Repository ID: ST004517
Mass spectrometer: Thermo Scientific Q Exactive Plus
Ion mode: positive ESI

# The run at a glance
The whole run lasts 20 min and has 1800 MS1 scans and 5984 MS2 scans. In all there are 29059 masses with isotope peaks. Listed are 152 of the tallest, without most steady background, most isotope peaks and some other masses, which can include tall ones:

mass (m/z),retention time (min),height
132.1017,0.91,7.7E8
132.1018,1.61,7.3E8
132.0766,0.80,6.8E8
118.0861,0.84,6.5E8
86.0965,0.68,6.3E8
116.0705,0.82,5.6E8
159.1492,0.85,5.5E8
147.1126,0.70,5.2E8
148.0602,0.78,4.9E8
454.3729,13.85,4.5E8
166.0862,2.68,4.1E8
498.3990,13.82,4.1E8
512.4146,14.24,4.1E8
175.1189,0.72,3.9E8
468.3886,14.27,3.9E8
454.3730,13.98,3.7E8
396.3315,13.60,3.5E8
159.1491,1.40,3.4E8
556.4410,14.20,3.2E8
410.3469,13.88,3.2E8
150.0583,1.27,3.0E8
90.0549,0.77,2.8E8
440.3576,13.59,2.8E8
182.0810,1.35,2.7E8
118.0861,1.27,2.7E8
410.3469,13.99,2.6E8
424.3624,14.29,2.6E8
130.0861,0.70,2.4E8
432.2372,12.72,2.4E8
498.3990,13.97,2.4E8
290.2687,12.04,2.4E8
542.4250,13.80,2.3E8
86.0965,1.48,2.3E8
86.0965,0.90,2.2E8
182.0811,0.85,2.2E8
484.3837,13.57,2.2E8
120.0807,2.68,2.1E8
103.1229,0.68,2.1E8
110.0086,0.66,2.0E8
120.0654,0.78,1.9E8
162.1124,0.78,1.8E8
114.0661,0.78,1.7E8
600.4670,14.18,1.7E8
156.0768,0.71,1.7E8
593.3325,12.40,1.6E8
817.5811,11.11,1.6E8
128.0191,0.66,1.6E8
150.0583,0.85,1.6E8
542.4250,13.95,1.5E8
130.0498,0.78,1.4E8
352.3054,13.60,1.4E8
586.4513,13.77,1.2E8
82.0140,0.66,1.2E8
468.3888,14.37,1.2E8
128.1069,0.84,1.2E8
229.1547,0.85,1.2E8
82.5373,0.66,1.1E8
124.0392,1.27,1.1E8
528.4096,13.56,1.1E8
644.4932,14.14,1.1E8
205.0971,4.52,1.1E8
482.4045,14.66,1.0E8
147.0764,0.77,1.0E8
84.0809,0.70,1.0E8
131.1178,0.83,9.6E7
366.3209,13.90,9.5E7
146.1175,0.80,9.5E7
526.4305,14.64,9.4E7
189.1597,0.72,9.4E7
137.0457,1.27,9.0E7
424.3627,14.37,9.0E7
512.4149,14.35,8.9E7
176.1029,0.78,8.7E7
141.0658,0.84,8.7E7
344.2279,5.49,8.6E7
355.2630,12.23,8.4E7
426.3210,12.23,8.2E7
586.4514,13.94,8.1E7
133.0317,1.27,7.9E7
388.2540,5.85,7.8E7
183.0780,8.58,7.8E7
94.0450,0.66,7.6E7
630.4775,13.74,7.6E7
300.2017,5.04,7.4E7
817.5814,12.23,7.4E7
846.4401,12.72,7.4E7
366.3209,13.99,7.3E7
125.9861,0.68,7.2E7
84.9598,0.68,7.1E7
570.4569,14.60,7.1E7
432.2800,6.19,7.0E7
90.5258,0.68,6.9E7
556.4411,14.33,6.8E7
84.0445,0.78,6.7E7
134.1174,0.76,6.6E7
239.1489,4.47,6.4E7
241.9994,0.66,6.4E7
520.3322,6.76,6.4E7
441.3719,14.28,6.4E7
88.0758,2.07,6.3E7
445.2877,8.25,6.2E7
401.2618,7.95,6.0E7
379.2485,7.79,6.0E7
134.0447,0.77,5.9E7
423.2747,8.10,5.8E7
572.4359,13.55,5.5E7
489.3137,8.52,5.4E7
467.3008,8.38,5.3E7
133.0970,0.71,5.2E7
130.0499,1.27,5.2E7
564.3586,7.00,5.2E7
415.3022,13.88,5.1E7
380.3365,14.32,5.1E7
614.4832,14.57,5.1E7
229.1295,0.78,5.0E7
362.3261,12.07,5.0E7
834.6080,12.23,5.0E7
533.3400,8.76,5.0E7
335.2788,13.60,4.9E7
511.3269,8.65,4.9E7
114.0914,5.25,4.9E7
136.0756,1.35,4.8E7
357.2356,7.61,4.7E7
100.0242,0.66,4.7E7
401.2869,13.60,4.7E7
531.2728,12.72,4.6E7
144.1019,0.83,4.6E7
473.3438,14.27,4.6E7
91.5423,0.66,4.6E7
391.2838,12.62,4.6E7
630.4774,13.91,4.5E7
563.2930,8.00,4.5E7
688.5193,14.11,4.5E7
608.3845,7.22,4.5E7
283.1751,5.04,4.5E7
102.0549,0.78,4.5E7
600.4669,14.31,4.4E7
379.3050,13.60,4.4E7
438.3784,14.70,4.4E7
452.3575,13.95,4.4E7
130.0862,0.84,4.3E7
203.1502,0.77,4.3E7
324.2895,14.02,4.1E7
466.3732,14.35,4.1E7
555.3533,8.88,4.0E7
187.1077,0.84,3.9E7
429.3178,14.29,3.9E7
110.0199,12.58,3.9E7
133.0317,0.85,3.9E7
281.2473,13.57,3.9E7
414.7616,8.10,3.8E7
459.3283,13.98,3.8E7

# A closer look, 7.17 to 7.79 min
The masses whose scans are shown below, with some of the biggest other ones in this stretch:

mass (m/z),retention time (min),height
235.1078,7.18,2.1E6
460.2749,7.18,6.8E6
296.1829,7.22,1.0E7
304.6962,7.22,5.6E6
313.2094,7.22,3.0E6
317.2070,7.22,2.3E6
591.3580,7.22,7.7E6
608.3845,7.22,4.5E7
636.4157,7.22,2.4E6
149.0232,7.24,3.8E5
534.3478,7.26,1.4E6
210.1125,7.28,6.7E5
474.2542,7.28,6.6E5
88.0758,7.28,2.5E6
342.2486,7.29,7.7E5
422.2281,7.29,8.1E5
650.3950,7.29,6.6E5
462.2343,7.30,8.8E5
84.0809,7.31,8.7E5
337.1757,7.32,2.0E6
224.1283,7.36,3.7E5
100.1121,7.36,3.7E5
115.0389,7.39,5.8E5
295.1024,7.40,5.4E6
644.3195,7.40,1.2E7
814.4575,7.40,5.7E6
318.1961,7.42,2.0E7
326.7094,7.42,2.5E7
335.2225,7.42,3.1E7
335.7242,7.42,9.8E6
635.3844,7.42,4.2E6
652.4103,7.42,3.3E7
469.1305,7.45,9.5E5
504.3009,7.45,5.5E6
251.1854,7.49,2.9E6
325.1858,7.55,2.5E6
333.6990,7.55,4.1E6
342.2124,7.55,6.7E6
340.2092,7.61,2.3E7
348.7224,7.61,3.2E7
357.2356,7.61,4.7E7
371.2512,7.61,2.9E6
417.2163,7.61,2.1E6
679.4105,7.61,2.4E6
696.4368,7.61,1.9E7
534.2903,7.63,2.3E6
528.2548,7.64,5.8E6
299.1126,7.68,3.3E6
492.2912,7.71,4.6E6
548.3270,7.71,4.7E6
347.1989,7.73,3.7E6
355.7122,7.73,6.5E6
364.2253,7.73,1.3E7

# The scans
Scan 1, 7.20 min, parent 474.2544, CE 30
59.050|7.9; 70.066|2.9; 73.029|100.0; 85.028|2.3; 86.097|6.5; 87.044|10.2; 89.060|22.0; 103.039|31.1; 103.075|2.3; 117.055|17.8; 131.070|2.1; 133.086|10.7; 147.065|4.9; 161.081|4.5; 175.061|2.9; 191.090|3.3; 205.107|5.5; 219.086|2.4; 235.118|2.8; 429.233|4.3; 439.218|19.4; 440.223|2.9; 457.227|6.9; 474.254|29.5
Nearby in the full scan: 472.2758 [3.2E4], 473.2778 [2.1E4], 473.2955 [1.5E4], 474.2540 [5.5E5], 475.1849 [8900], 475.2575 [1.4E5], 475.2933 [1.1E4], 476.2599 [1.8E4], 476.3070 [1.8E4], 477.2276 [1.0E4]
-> Ion formula C19H40NO12+; adduct and structure open. (p = 0.95). Likely class: Carboxylic acids and derivatives.
Peaks: 474.254 precursor | 457.227 C19H37O12+ | 439.218 C19H35O11+ | 429.233 C18H37O11+ | 205.107 C9H17O5+ | 161.081 C7H13O4+ | 147.065 C6H11O4+ | 117.055 C5H9O3+ | 103.039 C4H7O3+ | 89.060 C4H9O2+ | 87.044 C4H7O2+ | 73.029 C3H5O2+ | 59.050 C3H7O+

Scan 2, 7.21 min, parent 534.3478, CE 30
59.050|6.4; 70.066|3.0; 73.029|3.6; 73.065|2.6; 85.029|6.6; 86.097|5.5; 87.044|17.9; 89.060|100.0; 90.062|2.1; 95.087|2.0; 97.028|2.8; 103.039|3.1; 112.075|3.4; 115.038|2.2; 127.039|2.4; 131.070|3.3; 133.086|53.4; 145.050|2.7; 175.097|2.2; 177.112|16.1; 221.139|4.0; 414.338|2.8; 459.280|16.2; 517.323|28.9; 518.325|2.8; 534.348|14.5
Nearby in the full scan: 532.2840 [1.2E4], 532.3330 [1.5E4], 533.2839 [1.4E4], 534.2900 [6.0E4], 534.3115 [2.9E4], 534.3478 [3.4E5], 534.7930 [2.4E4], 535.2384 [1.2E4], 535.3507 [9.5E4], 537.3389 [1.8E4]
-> C23H52NO12+; most likely C23H48O12 as [M+NH4]+. No structure assigned. (p = 0.96).
Peaks: 534.348 precursor | 517.323 C23H49O12+ | 459.280 C20H43O11+ | 221.139 C10H21O5+ | 177.112 C8H17O4+ | 89.060 C4H9O2+ | 87.044 C4H7O2+ | 85.029 C4H5O2+ | 59.050 C3H7O+

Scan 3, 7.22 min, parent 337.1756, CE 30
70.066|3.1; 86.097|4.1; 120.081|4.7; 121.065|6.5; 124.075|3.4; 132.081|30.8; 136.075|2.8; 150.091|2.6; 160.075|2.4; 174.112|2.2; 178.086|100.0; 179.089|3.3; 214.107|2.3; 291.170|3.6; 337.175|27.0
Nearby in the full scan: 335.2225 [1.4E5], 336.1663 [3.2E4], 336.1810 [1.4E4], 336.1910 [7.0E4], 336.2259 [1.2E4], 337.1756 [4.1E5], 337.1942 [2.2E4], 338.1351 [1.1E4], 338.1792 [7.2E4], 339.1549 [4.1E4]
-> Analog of H-Tyr-Leu-OH (CC(C)CC(NC(=O)C(N)Cc1ccc(O)cc1)C(=O)O); mass difference +42.0106, +C2H2O. So [M+H]+ of C17H24N2O5. Treat the relationship as a lead only.
Peaks: 337.175 precursor | 291.170 C16H23N2O3+ | 178.086 C10H12NO2+ | 174.112 C8H16NO3+ | 136.075 C8H10NO+ | 121.065 C8H9O+ | 120.081 C8H10N+ | 86.097 C5H12N+ | 70.066 C4H8N+

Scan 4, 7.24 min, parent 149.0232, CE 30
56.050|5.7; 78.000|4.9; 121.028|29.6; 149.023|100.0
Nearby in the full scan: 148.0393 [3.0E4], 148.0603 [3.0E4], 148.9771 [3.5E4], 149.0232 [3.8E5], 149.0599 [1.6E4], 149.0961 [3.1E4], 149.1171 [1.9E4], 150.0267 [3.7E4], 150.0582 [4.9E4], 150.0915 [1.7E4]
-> Ion formula C8H5O3+; adduct and structure open. (p = 0.97).
Peaks: 149.023 precursor | 121.028 C7H5O2+

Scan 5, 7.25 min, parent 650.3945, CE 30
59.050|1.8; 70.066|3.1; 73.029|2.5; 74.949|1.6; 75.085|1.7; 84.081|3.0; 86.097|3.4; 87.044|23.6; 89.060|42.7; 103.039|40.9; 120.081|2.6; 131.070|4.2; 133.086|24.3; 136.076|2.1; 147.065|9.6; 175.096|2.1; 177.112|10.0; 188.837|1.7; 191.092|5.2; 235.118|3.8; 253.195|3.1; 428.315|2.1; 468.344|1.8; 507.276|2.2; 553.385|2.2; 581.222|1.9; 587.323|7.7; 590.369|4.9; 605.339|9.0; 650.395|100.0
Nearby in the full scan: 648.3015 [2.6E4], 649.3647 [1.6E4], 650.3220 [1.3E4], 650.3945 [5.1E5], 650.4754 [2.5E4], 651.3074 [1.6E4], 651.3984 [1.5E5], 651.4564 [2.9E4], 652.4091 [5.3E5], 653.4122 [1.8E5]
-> C28H60NO15+; most likely C28H56O15 as [M+NH4]+. No structure assigned. (p = 0.95). Likely class: Carboxylic acids and derivatives.
Structure candidates for C28H56O15 [M+NH4]+, most likely first: CCOC(=O)COCCOCCOCCOCCOCCOCCOCCOCCOCCOCCOCCOCCO (in silico) 6% | COC(=O)CCOCCOCCOCCOCCOCCOCCOCCOCCOCCOCCOCCOCCO 4% | other 90%
Peaks: 650.395 precursor | 605.339 C26H53O15+ | 253.195 C19H25+ | 235.118 C10H19O6+ | 191.092 C8H15O5+ | 177.112 C8H17O4+ | 175.096 C8H15O4+ | 147.065 C6H11O4+ | 131.070 C6H11O3+ | 103.039 C4H7O3+ | 89.060 C4H9O2+ | 87.044 C4H7O2+ | 73.029 C3H5O2+ | 59.050 C3H7O+

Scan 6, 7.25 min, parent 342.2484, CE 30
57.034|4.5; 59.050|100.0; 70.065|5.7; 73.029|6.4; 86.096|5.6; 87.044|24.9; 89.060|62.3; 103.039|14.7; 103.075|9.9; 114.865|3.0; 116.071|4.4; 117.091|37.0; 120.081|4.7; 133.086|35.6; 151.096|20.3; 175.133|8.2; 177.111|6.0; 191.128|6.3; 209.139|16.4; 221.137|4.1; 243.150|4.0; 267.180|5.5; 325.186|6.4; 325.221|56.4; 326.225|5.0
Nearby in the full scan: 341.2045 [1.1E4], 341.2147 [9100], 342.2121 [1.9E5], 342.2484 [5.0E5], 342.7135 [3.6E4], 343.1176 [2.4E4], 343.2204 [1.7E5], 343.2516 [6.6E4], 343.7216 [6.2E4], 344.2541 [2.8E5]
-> C15H36NO7+; most likely C15H32O7 as [M+NH4]+. No structure assigned. (p = 0.96).
Structure candidates for C15H32O7 [M+NH4]+, most likely first: OCCCOCCCOCCCOCCOCCOCCO (in silico) 13% | CC(CO)OCC(C)OCC(C)OCCOCCOCCO (in silico) 3% | other 84%
Peaks: 325.221 C15H33O7+ | 267.180 C12H27O6+ | 209.139 C9H21O5+ | 177.111 C8H17O4+ | 175.133 C9H19O3+ | 151.096 C6H15O4+ | 117.091 C6H13O2+ | 103.075 C5H11O2+ | 103.039 C4H7O3+ | 89.060 C4H9O2+ | 87.044 C4H7O2+ | 73.029 C3H5O2+ | 59.050 C3H7O+ | 57.034 C3H5O+

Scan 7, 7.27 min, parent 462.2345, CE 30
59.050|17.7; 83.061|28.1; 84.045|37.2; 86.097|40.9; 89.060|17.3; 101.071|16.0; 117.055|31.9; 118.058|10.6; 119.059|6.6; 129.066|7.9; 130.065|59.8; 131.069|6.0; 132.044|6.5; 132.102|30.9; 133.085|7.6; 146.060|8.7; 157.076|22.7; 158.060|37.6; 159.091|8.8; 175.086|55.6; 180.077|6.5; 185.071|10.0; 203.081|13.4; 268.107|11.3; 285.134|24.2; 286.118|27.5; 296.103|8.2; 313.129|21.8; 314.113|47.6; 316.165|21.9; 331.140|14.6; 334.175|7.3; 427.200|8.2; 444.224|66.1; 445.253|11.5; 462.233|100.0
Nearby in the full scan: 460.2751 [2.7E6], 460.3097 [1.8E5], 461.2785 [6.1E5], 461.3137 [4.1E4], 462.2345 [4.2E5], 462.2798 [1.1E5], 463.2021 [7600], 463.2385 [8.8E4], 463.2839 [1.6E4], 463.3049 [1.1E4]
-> Tentative composition C22H32N5O6+. (p = 0.88).
Peaks: 462.233 precursor | 444.224 C22H30N5O5+ | 334.175 C17H24N3O4+ | 331.140 C16H19N4O4+ | 316.165 C17H22N3O3+ | 314.113 C16H16N3O4+ | 313.129 C16H17N4O3+ | 286.118 C15H16N3O3+ | 268.107 C15H14N3O2+ | 203.081 C11H11N2O2+ | 185.071 C11H9N2O+ | 180.077 C8H10N3O2+ | 175.086 C10H11N2O+ | 159.091 C10H11N2+ | 158.060 C10H8NO+ | 157.076 C10H9N2+ | 146.060 C9H8NO+ | 132.102 C6H14NO2+ | 132.044 C8H6NO+ | 130.065 C9H8N+ | 129.066 C5H9N2O2+ | 117.055 C5H9O3+ | 101.071 C4H9N2O+ | 86.097 C5H12N+ | 84.045 C4H6NO+ | 83.061 C4H7N2+ | 59.050 C3H7O+

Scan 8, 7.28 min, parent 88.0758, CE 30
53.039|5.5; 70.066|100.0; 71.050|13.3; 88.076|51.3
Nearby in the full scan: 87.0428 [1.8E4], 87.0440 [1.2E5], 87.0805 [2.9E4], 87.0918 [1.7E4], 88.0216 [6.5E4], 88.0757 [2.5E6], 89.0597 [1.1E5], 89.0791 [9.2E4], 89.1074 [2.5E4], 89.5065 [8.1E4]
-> C4H10NO+; most likely C4H9NO as [M+H]+. No structure assigned. (p = 0.96).
Structure candidates for C4H9NO [M+H]+, most likely first: 3-iminobutan-2-ol, CC(=N)C(C)O 13% | 4-iminobutan-2-ol, CC(O)CC=N 8% | 4-iminobutan-1-ol, N=CCCCO 5% | other 74%
Peaks: 88.076 precursor | 71.050 C4H7O+ | 70.066 C4H8N+ | 53.039 C4H5+

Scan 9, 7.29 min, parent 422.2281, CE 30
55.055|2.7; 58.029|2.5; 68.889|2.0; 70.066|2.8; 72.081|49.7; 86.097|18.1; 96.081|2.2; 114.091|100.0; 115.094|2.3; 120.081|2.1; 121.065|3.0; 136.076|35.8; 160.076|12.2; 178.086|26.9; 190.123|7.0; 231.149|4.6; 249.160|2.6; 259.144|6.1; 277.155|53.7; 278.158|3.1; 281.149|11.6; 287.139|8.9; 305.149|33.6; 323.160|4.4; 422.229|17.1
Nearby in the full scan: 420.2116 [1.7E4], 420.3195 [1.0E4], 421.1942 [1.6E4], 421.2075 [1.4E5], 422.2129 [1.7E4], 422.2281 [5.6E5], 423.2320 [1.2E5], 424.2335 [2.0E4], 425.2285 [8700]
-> C21H32N3O6+; most likely C21H31N3O6 as [M+H]+. No structure assigned. (p = 0.75).
Peaks: 422.229 precursor | 323.160 C16H23N2O5+ | 305.149 C16H21N2O4+ | 287.139 C16H19N2O3+ | 281.149 C14H21N2O4+ | 277.155 C15H21N2O3+ | 259.144 C15H19N2O2+ | 231.149 C14H19N2O+ | 190.123 C12H16NO+ | 178.086 C10H12NO2+ | 160.076 C10H10NO+ | 136.076 C8H10NO+ | 114.091 C6H12NO+ | 86.097 C5H12N+ | 72.081 C4H10N+

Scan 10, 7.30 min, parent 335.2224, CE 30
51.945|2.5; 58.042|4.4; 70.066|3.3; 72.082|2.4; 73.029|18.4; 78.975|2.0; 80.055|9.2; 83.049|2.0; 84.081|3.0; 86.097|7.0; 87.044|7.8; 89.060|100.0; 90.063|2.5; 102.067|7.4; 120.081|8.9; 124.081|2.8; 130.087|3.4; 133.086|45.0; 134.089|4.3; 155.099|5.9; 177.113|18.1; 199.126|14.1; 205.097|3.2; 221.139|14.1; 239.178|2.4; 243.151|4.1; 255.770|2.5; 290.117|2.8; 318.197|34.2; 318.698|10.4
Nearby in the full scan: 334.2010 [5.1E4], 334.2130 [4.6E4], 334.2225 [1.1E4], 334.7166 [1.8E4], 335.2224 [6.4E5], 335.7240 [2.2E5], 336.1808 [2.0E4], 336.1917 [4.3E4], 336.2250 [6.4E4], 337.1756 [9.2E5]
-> C20H31O4+; most likely C20H30O4 as [M+H]+. No structure assigned. (p = 0.74).
Structure candidates for C20H30O4 [M+H]+, most likely first: Prostaglandin J2, CCCCCC(O)C=CC1C(=O)C=CC1CC=CCCCC(=O)O 27% | other 73%
Peaks: 87.044 C4H7O2+ | 73.029 C3H5O2+

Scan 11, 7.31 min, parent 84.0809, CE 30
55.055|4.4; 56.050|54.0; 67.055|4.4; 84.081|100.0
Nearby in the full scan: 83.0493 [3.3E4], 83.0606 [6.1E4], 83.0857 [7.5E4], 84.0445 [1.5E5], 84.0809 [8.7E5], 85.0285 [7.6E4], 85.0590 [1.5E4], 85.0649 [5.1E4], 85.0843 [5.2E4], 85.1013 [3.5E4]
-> Ion formula C5H10N+; adduct and structure open. May be an in-source fragment. (p = 1.00).
Peaks: 84.081 precursor | 67.055 C5H7+ | 56.050 C3H6N+ | 55.055 C4H7+

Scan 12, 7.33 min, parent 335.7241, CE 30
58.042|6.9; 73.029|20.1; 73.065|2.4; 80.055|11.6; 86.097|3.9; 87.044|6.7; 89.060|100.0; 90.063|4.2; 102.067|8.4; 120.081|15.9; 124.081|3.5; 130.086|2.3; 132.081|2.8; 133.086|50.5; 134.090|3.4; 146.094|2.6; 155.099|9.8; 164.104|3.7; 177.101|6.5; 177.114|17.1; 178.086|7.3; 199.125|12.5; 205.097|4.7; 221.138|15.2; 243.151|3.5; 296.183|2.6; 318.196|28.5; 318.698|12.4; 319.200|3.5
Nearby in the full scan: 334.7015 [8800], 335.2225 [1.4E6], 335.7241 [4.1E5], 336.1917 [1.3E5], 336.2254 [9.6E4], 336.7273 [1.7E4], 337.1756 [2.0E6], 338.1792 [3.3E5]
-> By mass alone: 120.081 C8H10N+, 89.060 C4H9O2+, 87.044 C4H7O2+, 73.029 C3H5O2+. Possible markers: 120.081 (phenylalanine immonium), 89.060 (polyethylene glycol unit). The spectrum may be mixed.

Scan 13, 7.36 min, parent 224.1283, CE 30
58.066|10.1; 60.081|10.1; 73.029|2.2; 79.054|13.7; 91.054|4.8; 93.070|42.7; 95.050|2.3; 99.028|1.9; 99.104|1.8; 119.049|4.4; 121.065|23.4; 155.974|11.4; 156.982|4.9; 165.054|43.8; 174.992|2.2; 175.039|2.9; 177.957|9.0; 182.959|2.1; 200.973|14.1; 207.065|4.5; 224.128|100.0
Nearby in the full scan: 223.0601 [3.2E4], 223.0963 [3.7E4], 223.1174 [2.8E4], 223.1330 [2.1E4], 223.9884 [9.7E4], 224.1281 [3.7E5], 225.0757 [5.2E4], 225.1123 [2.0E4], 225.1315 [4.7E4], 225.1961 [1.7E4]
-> Ion formula C12H18NO3+; adduct and structure open. (p = 1.00).
Peaks: 224.128 precursor | 165.054 C9H9O3+ | 121.065 C8H9O+ | 119.049 C8H7O+ | 95.050 C6H7O+ | 93.070 C7H9+ | 91.054 C7H7+ | 79.054 C6H7+ | 73.029 C3H5O2+ | 60.081 C3H10N+ | 58.066 C3H8N+

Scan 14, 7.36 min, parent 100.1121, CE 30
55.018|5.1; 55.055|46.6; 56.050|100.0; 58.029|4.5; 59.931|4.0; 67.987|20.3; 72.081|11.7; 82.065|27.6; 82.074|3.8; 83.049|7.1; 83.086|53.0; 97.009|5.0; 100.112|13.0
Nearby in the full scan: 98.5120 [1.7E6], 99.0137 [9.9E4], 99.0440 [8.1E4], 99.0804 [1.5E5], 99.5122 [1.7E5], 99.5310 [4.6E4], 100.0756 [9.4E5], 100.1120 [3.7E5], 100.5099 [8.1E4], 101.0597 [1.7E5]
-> C6H14N+; most likely C6H13N as [M+H]+. No structure assigned. (p = 0.98).
Structure candidates for C6H13N [M+H]+, most likely first: Cyclohexylamine, NC1CCCCC1 44% | other 56%
Peaks: 100.112 precursor | 83.086 C6H11+ | 72.081 C4H10N+ | 56.050 C3H6N+ | 55.055 C4H7+

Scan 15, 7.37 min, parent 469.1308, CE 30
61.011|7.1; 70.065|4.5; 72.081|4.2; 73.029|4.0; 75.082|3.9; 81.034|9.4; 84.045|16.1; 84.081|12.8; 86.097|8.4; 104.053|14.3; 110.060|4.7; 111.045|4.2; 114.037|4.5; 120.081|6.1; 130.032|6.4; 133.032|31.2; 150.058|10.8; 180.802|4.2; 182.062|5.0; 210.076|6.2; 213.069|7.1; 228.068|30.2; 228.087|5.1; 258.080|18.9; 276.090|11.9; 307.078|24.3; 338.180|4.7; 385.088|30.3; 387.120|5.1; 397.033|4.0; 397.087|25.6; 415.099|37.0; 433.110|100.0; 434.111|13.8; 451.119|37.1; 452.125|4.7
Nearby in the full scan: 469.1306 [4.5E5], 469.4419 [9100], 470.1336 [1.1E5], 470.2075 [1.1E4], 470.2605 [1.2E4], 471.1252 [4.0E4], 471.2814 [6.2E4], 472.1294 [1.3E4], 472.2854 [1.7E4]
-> Losses from the precursor: H2O to 451.119, 2 H2O to 433.110, 3 H2O to 415.099, C6H10O5 to 307.078. Formula candidates: C17H29N2O9S2+ 0.77. The first would be C17H28N2O9S2 as [M+H]+. Under C17H29N2O9S2+: assigned ions: 451.119 C17H27N2O8S2+, 433.110 C17H25N2O7S2+, 415.099 C17H23N2O6S2+, 397.087 C17H21N2O5S2+, 385.088 C16H21N2O5S2+, 338.180 C14H28NO8+, 276.090 C11H18NO5S+, 258.080 C11H16NO4S+, 213.069 C9H13N2O2S+, 210.076 C10H12NO4+, 150.058 C5H12NO2S+, 133.032 C5H9O2S+, 130.032 C5H8NOS+, 120.081 C8H10N+, 114.037 C5H8NS+, 111.045 C6H7O2+, 110.060 C6H8NO+, 104.053 C4H10NS+, 86.097 C5H12N+, 84.081 C5H10N+, 84.045 C4H6NO+, 81.034 C5H5O+, 73.029 C3H5O2+, 72.081 C4H10N+, 70.065 C4H8N+, 61.011 C2H5S+.

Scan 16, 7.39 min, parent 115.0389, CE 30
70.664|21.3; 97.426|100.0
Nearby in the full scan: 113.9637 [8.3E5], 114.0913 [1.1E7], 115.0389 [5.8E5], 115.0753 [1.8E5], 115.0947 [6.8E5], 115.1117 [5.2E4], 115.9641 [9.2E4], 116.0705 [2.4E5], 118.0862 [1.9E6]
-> Tentative composition C5H7O3+. This ion alone may not settle the call. Much of the strong signal is not assigned to this ion. The spectrum may be mixed.

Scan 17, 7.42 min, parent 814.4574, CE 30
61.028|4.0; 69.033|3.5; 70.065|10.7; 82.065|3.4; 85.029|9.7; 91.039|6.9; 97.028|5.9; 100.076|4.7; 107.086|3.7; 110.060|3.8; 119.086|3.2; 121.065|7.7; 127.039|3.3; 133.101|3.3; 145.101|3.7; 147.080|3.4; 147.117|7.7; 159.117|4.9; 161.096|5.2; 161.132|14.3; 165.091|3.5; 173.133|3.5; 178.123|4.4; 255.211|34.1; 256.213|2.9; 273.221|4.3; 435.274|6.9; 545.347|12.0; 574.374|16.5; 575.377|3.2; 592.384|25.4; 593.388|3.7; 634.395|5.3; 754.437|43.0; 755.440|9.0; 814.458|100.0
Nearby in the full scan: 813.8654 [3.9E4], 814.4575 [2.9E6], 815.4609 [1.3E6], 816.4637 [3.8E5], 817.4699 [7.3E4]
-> C41H68NO15+; most likely C41H67NO15 as [M+H]+. No structure assigned. (p = 0.74). Likely class: Steroids and steroid derivatives.
Peaks: 814.458 precursor | 754.437 C39H64NO13+ | 634.395 C35H56NO9+ | 592.384 C33H54NO8+ | 574.374 C33H52NO7+ | 545.347 C32H49O7+ | 435.274 C25H39O6+ | 273.221 C19H29O+ | 255.211 C19H27+ | 178.123 C11H16NO+ | 173.133 C13H17+ | 165.091 C10H13O2+ | 161.132 C12H17+ | 161.096 C11H13O+ | 159.117 C12H15+ | 147.117 C11H15+ | 147.080 C10H11O+ | 145.101 C11H13+ | 127.039 C6H7O3+ | 121.065 C8H9O+ | 119.086 C9H11+ | 110.060 C6H8NO+ | 107.086 C8H11+ | 100.076 C5H10NO+ | 97.028 C5H5O2+ | 91.039 C3H7O3+ | 85.029 C4H5O2+ | 82.065 C5H8N+ | 70.065 C4H8N+ | 69.033 C4H5O+ | 61.028 C2H5O2+

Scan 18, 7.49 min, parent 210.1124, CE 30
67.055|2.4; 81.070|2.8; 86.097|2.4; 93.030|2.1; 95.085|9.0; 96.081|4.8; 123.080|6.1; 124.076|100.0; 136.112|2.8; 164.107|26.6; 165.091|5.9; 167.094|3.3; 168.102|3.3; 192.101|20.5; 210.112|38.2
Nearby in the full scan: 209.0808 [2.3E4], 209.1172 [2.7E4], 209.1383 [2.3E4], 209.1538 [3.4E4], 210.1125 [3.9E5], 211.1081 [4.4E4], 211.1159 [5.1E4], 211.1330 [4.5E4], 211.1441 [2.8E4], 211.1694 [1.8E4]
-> C11H16NO3+; most likely C11H15NO3 as [M+H]+. No structure assigned. (p = 0.78).
Peaks: 210.112 precursor | 192.101 C11H14NO2+ | 165.091 C10H13O2+ | 164.107 C10H14NO+ | 124.076 C7H10NO+ | 123.080 C8H11O+ | 96.081 C6H10N+ | 95.085 C7H11+

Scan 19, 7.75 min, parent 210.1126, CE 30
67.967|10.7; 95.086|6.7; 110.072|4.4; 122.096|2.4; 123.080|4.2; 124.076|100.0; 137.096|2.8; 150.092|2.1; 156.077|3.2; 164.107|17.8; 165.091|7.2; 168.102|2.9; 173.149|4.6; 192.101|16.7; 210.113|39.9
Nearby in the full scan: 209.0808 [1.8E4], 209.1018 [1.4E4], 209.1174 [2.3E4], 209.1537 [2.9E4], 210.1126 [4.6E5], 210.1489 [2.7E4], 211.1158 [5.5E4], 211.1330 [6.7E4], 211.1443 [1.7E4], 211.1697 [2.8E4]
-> C11H16NO3+; most likely C11H15NO3 as [M+H]+. No structure assigned. (p = 0.77).
Peaks: 210.113 precursor | 192.101 C11H14NO2+ | 165.091 C10H13O2+ | 164.107 C10H14NO+ | 124.076 C7H10NO+ | 123.080 C8H11O+ | 95.086 C7H11+

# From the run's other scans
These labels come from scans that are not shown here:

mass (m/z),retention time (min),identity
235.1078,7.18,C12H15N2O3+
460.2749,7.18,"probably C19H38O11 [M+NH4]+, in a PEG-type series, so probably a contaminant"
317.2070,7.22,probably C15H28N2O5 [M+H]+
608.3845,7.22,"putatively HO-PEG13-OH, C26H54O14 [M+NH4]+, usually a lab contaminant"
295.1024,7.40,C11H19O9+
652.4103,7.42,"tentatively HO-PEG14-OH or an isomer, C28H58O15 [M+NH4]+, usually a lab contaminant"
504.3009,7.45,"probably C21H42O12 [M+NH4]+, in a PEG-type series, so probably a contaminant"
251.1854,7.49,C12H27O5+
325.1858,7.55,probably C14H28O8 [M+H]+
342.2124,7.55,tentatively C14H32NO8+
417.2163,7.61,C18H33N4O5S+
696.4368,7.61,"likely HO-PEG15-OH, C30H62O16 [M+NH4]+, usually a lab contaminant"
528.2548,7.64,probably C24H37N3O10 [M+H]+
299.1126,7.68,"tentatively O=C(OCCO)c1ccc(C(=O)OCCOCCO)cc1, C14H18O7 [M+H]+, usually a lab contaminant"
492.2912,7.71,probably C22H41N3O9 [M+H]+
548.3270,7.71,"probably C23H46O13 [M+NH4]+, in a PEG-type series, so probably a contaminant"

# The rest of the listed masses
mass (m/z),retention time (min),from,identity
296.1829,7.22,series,"probably a PEG-type polymer or detergent, one of a series with steps of C2H4O"
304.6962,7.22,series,"probably a PEG-type polymer or detergent, one of a series with steps of C2H4O"
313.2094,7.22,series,"probably a PEG-type polymer or detergent, one of a series with steps of C2H4O"
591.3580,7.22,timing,"probably [M+H]+ of the molecule that gives 608.3845 (putatively HO-PEG13-OH), usually a lab contaminant"
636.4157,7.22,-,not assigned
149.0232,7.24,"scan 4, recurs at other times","C8H5O3+ (perhaps background, or a peak's tail)"
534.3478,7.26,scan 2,probably C23H48O12 [M+NH4]+
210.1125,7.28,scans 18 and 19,probably C11H15NO3 [M+H]+
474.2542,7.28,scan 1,C19H40NO12+
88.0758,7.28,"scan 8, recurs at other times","probably C4H9NO [M+H]+ (perhaps background, or a peak's tail)"
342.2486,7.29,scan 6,probably C15H32O7 [M+NH4]+
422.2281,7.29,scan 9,probably C21H31N3O6 [M+H]+
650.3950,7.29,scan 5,probably C28H56O15 [M+NH4]+
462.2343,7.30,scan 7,tentatively C22H32N5O6+
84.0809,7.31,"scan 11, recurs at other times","C5H10N+ (perhaps background, or a peak's tail)"
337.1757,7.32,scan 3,probably C17H24N2O5 [M+H]+
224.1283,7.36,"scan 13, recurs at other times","C12H18NO3+ (perhaps background, or a peak's tail)"
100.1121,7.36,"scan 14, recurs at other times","probably C6H13N [M+H]+ (perhaps background, or a peak's tail)"
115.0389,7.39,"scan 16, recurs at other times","tentatively C5H7O3+ (the spectrum may be mixed) (perhaps background, or a peak's tail)"
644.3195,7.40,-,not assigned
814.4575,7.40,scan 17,probably C41H67NO15 [M+H]+
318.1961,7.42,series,"probably a PEG-type polymer or detergent, one of a series with steps of C2H4O"
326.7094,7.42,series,"probably a PEG-type polymer or detergent, one of a series with steps of C2H4O"
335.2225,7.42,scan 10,"probably C20H30O4 [M+H]+, in a PEG-type series, so probably a contaminant"
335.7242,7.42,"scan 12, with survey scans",probably an isotope peak of 335.2225
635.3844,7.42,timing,"probably [M+H]+ of the molecule that gives 652.4103 (tentatively HO-PEG14-OH or an isomer), usually a lab contaminant"
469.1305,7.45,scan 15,not assigned
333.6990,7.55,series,"probably a PEG-type polymer or detergent, one of a series with steps of C2H4O"
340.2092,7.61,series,"probably a PEG-type polymer or detergent, one of a series with steps of C2H4O"
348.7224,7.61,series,"probably a PEG-type polymer or detergent, one of a series with steps of C2H4O"
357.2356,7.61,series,"probably a PEG-type polymer or detergent, one of a series with steps of C2H4O"
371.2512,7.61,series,"probably a PEG-type polymer or detergent, one of a series with steps of C2H4O"
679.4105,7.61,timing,"probably [M+H]+ of the molecule that gives 696.4368 (likely HO-PEG15-OH), usually a lab contaminant"
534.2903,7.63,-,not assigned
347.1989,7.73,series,"probably a PEG-type polymer or detergent, one of a series with steps of C2H4O"
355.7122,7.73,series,"probably a PEG-type polymer or detergent, one of a series with steps of C2H4O"
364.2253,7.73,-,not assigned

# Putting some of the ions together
- At 7.22 min, 2 masses probably come from one molecule, putatively HO-PEG13-OH (C26H54O14), usually a lab contaminant: 608.3845 [M+NH4]+ and 591.3580 [M+H]+.
- At 7.42 min, 2 masses probably come from one molecule, tentatively HO-PEG14-OH or an isomer (C28H58O15), usually a lab contaminant: 652.4103 [M+NH4]+ and 635.3844 [M+H]+.
- At 7.61 min, 2 masses probably come from one molecule, likely HO-PEG15-OH (C30H62O16), usually a lab contaminant: 696.4368 [M+NH4]+ and 679.4105 [M+H]+.